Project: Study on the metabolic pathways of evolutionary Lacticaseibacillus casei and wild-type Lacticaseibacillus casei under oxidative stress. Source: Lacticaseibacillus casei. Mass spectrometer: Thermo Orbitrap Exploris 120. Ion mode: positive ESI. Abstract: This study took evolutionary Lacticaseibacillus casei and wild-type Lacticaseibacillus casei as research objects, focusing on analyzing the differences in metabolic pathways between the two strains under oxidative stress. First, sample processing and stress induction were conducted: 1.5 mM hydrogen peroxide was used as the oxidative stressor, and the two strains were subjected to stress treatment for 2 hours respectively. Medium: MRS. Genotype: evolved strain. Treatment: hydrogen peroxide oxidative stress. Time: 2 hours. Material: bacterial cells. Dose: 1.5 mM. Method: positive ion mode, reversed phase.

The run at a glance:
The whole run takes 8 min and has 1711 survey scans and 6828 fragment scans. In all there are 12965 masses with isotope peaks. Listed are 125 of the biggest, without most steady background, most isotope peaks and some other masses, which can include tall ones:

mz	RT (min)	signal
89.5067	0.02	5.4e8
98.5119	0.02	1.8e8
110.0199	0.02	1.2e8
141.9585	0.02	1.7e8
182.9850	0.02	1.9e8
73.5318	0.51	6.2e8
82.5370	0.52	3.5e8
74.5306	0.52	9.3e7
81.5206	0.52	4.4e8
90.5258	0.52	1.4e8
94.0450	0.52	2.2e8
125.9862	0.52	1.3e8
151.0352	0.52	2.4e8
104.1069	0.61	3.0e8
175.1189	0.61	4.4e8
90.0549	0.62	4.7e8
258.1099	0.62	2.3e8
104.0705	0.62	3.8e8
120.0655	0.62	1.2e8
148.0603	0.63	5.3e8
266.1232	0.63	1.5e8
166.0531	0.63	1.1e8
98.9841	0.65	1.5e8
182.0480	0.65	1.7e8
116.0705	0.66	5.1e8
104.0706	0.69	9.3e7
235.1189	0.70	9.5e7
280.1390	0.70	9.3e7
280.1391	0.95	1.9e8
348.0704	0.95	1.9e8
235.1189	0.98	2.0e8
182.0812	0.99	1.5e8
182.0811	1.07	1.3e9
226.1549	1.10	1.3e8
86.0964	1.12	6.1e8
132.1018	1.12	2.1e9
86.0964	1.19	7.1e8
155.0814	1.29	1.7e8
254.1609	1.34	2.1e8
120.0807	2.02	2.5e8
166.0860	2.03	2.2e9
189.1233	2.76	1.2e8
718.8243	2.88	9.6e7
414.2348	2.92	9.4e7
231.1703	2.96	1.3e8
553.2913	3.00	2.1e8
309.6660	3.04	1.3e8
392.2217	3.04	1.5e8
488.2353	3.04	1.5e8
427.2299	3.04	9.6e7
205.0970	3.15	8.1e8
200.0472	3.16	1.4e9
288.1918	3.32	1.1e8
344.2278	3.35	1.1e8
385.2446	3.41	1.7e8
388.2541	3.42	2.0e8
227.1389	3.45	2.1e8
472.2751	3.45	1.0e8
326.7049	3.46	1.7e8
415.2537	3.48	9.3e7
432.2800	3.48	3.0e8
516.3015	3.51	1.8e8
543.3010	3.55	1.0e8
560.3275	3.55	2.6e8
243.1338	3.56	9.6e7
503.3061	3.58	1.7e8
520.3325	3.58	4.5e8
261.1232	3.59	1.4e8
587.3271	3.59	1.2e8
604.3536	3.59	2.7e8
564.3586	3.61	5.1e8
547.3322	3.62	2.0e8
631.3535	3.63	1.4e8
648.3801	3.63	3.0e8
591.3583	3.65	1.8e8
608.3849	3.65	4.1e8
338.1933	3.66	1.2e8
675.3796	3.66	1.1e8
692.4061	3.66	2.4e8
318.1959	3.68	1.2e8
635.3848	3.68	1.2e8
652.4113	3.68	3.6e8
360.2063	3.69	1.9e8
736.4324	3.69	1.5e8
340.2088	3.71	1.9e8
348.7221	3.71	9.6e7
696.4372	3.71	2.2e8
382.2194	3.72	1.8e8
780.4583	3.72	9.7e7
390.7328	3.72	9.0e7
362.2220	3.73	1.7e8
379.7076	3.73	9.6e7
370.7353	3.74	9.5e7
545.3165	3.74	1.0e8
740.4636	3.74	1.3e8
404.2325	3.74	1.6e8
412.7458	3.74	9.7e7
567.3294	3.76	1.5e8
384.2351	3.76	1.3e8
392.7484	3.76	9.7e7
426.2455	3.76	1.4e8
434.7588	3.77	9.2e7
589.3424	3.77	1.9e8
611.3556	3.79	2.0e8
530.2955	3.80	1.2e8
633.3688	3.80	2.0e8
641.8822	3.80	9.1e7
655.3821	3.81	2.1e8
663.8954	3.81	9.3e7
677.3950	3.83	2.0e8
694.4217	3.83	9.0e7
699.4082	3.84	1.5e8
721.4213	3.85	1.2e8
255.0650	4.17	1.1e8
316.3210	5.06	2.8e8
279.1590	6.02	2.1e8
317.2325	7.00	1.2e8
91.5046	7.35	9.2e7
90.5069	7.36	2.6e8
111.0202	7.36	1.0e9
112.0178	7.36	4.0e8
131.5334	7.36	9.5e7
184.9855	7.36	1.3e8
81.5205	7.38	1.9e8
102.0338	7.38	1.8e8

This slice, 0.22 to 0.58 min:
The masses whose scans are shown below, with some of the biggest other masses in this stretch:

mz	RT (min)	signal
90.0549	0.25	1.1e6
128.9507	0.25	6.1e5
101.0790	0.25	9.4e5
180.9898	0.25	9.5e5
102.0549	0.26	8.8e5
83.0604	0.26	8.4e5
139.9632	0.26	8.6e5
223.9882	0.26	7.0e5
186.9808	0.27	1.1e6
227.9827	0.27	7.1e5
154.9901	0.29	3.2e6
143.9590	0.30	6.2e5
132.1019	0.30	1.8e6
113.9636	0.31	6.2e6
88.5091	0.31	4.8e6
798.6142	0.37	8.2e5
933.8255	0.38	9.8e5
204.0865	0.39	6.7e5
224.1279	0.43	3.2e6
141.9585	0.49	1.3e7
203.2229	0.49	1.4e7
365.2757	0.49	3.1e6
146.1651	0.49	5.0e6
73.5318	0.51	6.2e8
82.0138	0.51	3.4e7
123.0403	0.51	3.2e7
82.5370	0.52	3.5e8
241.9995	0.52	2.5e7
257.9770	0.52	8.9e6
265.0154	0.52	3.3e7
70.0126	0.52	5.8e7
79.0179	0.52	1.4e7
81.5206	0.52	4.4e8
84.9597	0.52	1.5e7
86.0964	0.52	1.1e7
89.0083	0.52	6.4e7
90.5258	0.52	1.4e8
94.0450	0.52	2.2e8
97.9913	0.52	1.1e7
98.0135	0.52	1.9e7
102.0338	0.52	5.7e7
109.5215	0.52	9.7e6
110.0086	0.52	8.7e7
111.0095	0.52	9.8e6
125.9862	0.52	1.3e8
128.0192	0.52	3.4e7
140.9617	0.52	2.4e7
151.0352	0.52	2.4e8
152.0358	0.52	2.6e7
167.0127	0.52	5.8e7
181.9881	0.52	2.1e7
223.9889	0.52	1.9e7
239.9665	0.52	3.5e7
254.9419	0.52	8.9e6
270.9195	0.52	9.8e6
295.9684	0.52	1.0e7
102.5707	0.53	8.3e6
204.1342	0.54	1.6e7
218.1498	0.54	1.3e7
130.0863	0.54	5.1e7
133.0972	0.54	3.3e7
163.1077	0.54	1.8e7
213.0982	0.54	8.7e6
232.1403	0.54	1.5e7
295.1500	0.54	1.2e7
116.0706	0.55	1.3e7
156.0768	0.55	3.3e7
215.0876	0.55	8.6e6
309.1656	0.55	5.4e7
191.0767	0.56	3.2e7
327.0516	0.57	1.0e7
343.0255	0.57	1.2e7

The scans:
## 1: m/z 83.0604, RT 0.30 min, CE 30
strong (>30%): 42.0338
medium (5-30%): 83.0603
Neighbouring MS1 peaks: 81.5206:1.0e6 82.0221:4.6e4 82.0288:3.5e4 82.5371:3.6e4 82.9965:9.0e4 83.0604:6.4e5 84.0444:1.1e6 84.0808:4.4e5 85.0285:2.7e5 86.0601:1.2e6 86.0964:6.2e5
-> The ion is C4H7N2+. Confidence 0.99.
Peak formulas, by exact mass: 42.0338 C2H4N+ | 83.0603 C4H7N2+ precursor

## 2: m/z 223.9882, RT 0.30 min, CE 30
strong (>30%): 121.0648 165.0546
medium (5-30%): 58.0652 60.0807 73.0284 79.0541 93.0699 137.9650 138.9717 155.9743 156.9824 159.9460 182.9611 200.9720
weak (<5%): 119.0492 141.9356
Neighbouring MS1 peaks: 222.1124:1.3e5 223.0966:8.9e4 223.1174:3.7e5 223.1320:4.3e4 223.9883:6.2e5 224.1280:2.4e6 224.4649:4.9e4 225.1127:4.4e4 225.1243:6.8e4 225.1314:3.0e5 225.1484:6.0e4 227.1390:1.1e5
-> Not annotated. The spectrum may be mixed.

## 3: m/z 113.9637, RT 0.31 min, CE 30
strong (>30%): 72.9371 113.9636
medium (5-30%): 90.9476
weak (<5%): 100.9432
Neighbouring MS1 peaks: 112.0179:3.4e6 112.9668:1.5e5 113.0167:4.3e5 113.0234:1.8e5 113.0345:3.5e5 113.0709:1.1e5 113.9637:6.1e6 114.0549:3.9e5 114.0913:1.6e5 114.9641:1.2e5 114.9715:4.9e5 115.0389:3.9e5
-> Likely inorganic or metal-containing ion. Confidence 0.80.

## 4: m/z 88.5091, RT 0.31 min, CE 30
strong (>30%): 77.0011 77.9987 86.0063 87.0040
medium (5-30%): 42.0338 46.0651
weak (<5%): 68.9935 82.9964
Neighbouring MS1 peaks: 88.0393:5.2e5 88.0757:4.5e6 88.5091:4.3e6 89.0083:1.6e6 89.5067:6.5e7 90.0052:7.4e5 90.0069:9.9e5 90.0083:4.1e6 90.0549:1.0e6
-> No confident match or formula. The spectrum may be mixed.

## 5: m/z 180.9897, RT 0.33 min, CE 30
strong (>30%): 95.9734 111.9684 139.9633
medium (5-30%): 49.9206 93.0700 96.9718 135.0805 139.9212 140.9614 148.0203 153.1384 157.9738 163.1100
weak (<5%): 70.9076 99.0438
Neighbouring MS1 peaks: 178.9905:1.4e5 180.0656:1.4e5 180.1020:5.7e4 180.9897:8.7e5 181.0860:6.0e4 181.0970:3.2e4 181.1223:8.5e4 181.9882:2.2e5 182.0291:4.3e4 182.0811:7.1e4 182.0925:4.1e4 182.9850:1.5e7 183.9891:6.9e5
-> Tentative composition C6H6KO4+. This ion alone may not settle the call. Some main peaks are unassigned, so the spectrum may be mixed.

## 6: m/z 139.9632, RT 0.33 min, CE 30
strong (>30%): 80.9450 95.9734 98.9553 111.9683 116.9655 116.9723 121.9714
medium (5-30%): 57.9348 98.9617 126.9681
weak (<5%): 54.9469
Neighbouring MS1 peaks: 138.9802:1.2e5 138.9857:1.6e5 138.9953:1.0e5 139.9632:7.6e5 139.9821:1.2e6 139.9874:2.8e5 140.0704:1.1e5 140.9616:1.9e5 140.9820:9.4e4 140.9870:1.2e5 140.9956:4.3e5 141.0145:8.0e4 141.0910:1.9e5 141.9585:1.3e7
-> Likely inorganic or metal-containing ion. Confidence 0.80. The spectrum may be mixed.

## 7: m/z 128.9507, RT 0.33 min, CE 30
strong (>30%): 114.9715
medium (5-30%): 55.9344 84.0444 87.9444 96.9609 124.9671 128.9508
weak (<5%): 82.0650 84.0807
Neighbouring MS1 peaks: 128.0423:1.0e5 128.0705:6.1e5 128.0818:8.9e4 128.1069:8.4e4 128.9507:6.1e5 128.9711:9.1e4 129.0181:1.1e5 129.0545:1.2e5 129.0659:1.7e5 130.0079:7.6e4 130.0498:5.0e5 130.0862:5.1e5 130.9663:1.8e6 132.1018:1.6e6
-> Reads as iron adduct ion (FeC2H3NO2+). Confidence 0.97.

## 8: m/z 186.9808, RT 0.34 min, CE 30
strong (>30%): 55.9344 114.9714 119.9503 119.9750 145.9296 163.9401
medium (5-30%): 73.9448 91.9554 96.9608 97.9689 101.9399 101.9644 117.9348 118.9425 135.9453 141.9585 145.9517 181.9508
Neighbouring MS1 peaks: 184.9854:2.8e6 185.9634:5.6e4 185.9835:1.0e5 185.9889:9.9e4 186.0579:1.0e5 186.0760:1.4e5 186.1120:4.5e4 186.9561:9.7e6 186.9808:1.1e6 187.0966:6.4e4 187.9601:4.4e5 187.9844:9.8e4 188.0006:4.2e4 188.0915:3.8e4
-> Likely inorganic or metal-containing ion. Confidence 0.80. The spectrum may be mixed.

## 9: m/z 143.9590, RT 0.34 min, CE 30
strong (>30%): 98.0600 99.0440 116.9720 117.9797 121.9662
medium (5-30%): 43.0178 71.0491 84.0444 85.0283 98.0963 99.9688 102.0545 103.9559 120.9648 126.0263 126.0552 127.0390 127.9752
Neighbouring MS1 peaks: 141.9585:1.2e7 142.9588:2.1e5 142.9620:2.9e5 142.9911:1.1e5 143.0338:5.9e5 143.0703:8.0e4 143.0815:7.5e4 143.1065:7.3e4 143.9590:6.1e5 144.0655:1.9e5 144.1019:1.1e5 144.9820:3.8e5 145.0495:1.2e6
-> Precursor loses CO2 to 99.9688.

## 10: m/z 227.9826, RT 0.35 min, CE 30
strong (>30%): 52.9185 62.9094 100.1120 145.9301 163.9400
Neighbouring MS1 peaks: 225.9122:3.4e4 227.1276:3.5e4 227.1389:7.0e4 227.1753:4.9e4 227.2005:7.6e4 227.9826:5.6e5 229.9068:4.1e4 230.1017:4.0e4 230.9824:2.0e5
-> Likely inorganic or metal-containing ion. Confidence 0.65.

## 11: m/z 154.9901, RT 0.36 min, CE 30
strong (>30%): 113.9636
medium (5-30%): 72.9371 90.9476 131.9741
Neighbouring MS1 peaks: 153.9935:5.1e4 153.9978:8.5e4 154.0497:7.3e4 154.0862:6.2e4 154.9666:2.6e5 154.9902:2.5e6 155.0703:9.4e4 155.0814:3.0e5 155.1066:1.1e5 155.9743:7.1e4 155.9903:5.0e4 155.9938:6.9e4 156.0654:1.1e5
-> Likely inorganic or metal-containing ion. Confidence 0.80.

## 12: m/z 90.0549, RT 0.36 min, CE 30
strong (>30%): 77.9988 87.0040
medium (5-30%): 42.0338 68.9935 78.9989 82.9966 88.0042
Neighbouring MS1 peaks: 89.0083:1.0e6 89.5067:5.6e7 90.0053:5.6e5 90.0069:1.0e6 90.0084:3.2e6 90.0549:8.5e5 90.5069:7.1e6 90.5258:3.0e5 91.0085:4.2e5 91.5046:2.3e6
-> The ion is C3H8NO2+. Some main peaks are unassigned, so the spectrum may be mixed. The spectrum may be mixed.

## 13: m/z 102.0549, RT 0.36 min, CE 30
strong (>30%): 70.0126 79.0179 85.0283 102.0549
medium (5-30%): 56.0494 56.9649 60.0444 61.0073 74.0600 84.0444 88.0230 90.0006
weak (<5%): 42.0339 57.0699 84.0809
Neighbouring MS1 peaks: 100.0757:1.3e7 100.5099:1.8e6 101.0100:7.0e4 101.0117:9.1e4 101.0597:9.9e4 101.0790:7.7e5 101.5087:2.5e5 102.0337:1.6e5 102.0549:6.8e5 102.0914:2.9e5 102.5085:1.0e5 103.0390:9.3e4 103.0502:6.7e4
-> Likely formula C4H7NO2 ([M+H]+, ion C4H8NO2+). The spectrum may be mixed.

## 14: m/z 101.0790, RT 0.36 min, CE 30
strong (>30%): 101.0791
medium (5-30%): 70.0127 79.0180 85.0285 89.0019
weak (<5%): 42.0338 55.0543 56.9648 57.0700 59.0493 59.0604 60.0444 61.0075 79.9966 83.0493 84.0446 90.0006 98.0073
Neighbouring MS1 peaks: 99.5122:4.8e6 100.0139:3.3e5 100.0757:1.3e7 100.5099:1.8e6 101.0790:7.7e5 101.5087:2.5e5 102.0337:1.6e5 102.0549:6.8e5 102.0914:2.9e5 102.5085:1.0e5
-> Unknown. The spectrum may be mixed.

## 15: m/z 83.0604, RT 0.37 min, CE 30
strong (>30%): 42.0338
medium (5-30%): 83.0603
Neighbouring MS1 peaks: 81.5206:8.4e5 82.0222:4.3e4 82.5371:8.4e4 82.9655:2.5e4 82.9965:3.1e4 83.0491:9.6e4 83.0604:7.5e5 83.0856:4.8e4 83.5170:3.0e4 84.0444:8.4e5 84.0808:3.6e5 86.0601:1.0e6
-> The ion is C4H7N2+. Confidence 0.99.
Peak formulas, by exact mass: 42.0338 C2H4N+ | 83.0603 C4H7N2+ precursor

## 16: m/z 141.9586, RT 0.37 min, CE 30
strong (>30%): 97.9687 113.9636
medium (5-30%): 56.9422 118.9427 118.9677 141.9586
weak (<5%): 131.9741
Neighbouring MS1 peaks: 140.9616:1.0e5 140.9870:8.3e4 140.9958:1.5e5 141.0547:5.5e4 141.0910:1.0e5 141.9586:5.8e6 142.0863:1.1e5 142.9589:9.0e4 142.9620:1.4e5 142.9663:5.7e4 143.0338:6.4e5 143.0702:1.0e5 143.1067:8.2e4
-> Likely inorganic or metal-containing ion. Confidence 0.80.

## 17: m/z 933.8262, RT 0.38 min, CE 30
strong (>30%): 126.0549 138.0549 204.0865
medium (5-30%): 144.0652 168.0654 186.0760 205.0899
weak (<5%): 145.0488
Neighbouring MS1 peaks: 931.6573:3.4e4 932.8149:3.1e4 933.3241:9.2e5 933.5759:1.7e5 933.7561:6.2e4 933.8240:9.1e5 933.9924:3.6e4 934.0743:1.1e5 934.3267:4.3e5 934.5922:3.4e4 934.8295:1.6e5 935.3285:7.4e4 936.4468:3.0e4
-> By mass alone: 168.0654 C8H10NO3+, 144.0652 C6H10NO3+, 138.0549 C7H8NO2+, 126.0549 C6H8NO2+. The spectrum may be mixed.

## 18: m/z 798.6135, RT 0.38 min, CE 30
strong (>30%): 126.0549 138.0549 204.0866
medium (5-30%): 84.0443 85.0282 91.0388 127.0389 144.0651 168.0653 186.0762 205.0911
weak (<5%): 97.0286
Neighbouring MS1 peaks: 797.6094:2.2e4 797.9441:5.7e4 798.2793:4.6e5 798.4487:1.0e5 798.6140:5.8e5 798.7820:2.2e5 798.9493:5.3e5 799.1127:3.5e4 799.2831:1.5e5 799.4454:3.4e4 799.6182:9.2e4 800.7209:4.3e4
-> By mass alone: 168.0653 C8H10NO3+, 144.0651 C6H10NO3+, 138.0549 C7H8NO2+, 127.0389 C6H7O3+, 126.0549 C6H8NO2+, 91.0388 C3H7O3+, 85.0282 C4H5O2+, 84.0443 C4H6NO+. The spectrum may be mixed.

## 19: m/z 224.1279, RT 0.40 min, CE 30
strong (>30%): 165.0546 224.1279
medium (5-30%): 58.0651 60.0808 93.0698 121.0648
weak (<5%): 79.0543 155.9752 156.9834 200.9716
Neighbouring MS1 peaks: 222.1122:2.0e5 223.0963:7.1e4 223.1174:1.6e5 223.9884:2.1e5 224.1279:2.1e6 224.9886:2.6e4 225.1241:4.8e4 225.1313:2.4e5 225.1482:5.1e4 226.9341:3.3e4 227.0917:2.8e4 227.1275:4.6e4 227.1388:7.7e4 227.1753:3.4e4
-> The ion is C12H18NO3+. Confidence 1.00.
Peak formulas, by exact mass: 58.0651 C3H8N+ | 60.0808 C3H10N+ | 79.0543 C6H7+ | 93.0698 C7H9+ | 121.0648 C8H9O+ | 165.0546 C9H9O3+ | 224.1279 C12H18NO3+ precursor

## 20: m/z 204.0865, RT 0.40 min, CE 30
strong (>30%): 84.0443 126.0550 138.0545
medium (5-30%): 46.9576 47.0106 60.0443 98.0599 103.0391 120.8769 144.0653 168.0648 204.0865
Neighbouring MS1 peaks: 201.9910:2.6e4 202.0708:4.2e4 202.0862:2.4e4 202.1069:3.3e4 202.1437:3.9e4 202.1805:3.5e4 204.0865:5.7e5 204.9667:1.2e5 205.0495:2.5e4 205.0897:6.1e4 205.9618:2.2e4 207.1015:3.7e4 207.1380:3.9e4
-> The ion is C8H14NO5+. Confidence 1.00. Class: Organooxygen compounds.
Peak formulas, by exact mass: 60.0443 C2H6NO+ | 84.0443 C4H6NO+ | 98.0599 C5H8NO+ | 103.0391 C4H7O3+ | 126.0550 C6H8NO2+ | 138.0545 C7H8NO2+ | 144.0653 C6H10NO3+ | 168.0648 C8H10NO3+ | 204.0865 C8H14NO5+ precursor

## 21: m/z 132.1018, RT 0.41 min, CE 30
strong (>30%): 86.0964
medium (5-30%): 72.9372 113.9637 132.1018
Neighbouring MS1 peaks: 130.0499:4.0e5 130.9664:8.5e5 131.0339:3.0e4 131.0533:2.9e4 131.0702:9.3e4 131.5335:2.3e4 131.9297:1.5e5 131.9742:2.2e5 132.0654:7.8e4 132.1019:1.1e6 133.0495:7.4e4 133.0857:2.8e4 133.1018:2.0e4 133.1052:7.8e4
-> Likely formula C6H13NO2 ([M+H]+, ion C6H14NO2+). Confidence 0.97. Class: Carboxylic acids and derivatives.
Candidates for C6H13NO2 [M+H]+, with the chance of each: Leucine, CC(C)CC(N)C(=O)O: 29% | Isoleucine, CCC(C)C(N)C(=O)O: 12% | Norleucine, CCCCC(N)C(=O)O: 5% | not listed: 54%
Peak formulas, by exact mass: 86.0964 C5H12N+ | 132.1018 C6H14NO2+ precursor

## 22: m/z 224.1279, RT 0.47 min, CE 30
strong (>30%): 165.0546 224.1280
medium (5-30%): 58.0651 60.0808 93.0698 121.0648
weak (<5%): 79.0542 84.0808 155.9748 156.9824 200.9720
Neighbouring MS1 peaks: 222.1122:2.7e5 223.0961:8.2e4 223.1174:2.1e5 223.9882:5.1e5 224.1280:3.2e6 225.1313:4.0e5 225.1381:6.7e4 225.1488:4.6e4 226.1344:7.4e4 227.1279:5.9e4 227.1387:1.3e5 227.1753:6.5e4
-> The ion is C12H18NO3+. Confidence 1.00.
Peak formulas, by exact mass: 58.0651 C3H8N+ | 60.0808 C3H10N+ | 79.0542 C6H7+ | 84.0808 C5H10N+ | 93.0698 C7H9+ | 121.0648 C8H9O+ | 165.0546 C9H9O3+ | 224.1280 C12H18NO3+ precursor

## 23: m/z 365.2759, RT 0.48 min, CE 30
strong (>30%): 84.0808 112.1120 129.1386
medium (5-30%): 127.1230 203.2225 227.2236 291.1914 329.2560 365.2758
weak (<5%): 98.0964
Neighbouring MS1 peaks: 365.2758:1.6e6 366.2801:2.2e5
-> Likely formula C16H36N4O5 ([M+H]+, ion C16H37N4O5+). Confidence 0.99. Class: Organooxygen compounds.
Peak formulas, by exact mass: 84.0808 C5H10N+ | 98.0964 C6H12N+ | 112.1120 C7H14N+ | 127.1230 C7H15N2+ | 129.1386 C7H17N2+ | 203.2225 C10H27N4+ | 227.2236 C12H27N4+ | 291.1914 C13H27N2O5+ | 365.2758 C16H37N4O5+ precursor

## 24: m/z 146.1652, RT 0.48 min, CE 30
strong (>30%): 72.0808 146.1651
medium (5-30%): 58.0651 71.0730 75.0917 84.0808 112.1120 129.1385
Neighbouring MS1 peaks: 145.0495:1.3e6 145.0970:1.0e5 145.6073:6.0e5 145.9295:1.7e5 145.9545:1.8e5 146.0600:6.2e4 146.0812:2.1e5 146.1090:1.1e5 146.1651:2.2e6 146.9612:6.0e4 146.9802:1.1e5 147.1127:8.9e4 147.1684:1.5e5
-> [M+H]+ of spermidine (C7H19N3); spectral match. NCCCCNCCCN. Belongs to Organonitrogen compounds.
Peak formulas, by exact mass: 58.0651 C3H8N+ | 72.0808 C4H10N+ (*CCCCN) | 75.0917 C3H11N2+ | 129.1385 C7H17N2+ | 146.1651 C7H20N3+ precursor

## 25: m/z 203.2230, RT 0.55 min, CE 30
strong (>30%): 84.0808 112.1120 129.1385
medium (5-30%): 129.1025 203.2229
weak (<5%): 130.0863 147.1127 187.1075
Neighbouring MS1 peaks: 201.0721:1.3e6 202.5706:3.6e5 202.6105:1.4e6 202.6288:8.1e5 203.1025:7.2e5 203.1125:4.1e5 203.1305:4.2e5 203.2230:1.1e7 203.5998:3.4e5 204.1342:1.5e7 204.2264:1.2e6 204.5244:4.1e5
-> Level 2: Spermine | C10H26N4 | [M+H]+ | NCCCNCCCCNCCCN.
Peak formulas, by exact mass: 84.0808 C5H10N+ | 129.1385 C7H17N2+ (*CCCCNCCCN) | 203.2229 C10H27N4+ precursor

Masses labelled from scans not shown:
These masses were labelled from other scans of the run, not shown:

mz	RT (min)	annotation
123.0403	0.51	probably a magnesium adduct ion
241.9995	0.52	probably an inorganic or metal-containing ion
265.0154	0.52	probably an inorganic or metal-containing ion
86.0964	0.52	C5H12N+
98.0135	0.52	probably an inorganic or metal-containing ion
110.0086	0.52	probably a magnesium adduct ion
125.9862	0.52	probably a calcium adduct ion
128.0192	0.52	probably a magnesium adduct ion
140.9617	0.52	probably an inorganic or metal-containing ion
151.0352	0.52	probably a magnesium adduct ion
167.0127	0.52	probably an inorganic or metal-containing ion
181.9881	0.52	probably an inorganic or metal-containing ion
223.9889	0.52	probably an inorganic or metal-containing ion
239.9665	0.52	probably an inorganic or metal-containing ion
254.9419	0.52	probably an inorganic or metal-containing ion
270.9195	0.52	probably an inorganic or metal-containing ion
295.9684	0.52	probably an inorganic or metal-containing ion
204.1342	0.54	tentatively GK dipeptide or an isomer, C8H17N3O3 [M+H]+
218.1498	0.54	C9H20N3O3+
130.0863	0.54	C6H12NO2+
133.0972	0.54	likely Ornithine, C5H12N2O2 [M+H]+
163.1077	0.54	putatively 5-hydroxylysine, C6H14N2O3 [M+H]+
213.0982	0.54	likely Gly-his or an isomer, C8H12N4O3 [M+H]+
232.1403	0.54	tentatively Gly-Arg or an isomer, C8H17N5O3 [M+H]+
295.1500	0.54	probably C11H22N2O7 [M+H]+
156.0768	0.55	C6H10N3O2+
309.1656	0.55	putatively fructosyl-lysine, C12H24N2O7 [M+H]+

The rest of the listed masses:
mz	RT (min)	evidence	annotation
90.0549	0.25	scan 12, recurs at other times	probably C3H8NO2+ (the spectrum may be mixed) (perhaps background, or a peak's tail)
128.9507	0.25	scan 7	probably an iron adduct ion
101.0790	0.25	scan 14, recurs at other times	unknown (perhaps background, or a peak's tail)
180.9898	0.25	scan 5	tentatively C6H6KO4+ (the spectrum may be mixed)
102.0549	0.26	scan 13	probably C4H7NO2 [M+H]+ (the spectrum may be mixed)
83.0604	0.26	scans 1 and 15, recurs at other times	C4H7N2+ (perhaps background, or a peak's tail)
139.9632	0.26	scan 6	probably an inorganic or metal-containing ion
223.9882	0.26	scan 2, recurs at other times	unknown (perhaps background, or a peak's tail)
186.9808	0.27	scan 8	probably an inorganic or metal-containing ion
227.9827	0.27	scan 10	probably an inorganic or metal-containing ion
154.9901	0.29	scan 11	probably an inorganic or metal-containing ion
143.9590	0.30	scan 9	unknown
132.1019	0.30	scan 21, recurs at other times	probably C6H13NO2 [M+H]+ (perhaps background, or a peak's tail)
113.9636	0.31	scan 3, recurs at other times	probably an inorganic or metal-containing ion (perhaps background, or a peak's tail)
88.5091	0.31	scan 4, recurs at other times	unknown (perhaps background, or a peak's tail)
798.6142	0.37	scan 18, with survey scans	probably an isotope peak of 798.2802
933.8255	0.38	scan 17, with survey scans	probably an isotope peak of 933.3237
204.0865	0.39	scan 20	C8H14NO5+
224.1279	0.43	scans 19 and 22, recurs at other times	C12H18NO3+ (perhaps background, or a peak's tail)
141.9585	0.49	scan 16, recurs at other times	probably an inorganic or metal-containing ion (perhaps background, or a peak's tail)
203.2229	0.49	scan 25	putatively Spermine, C10H26N4 [M+H]+
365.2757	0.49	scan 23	probably C16H36N4O5 [M+H]+
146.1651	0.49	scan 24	putatively spermidine, C7H19N3 [M+H]+
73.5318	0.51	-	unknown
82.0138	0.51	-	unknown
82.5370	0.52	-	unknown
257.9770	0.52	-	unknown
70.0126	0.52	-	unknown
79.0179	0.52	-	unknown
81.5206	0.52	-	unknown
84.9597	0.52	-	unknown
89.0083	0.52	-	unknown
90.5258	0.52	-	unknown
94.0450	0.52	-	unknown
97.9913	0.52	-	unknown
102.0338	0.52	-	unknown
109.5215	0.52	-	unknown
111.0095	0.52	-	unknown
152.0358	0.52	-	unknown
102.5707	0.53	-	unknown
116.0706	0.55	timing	probably [M+H-NH3]+ of the molecule that gives 133.0972 (likely Ornithine)
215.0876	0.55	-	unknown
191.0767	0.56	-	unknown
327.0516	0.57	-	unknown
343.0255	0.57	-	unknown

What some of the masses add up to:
- At 0.54 min, 2 masses probably come from one molecule, likely Ornithine (C5H12N2O2): 133.0972 [M+H]+ and 116.0706 [M+H-NH3]+.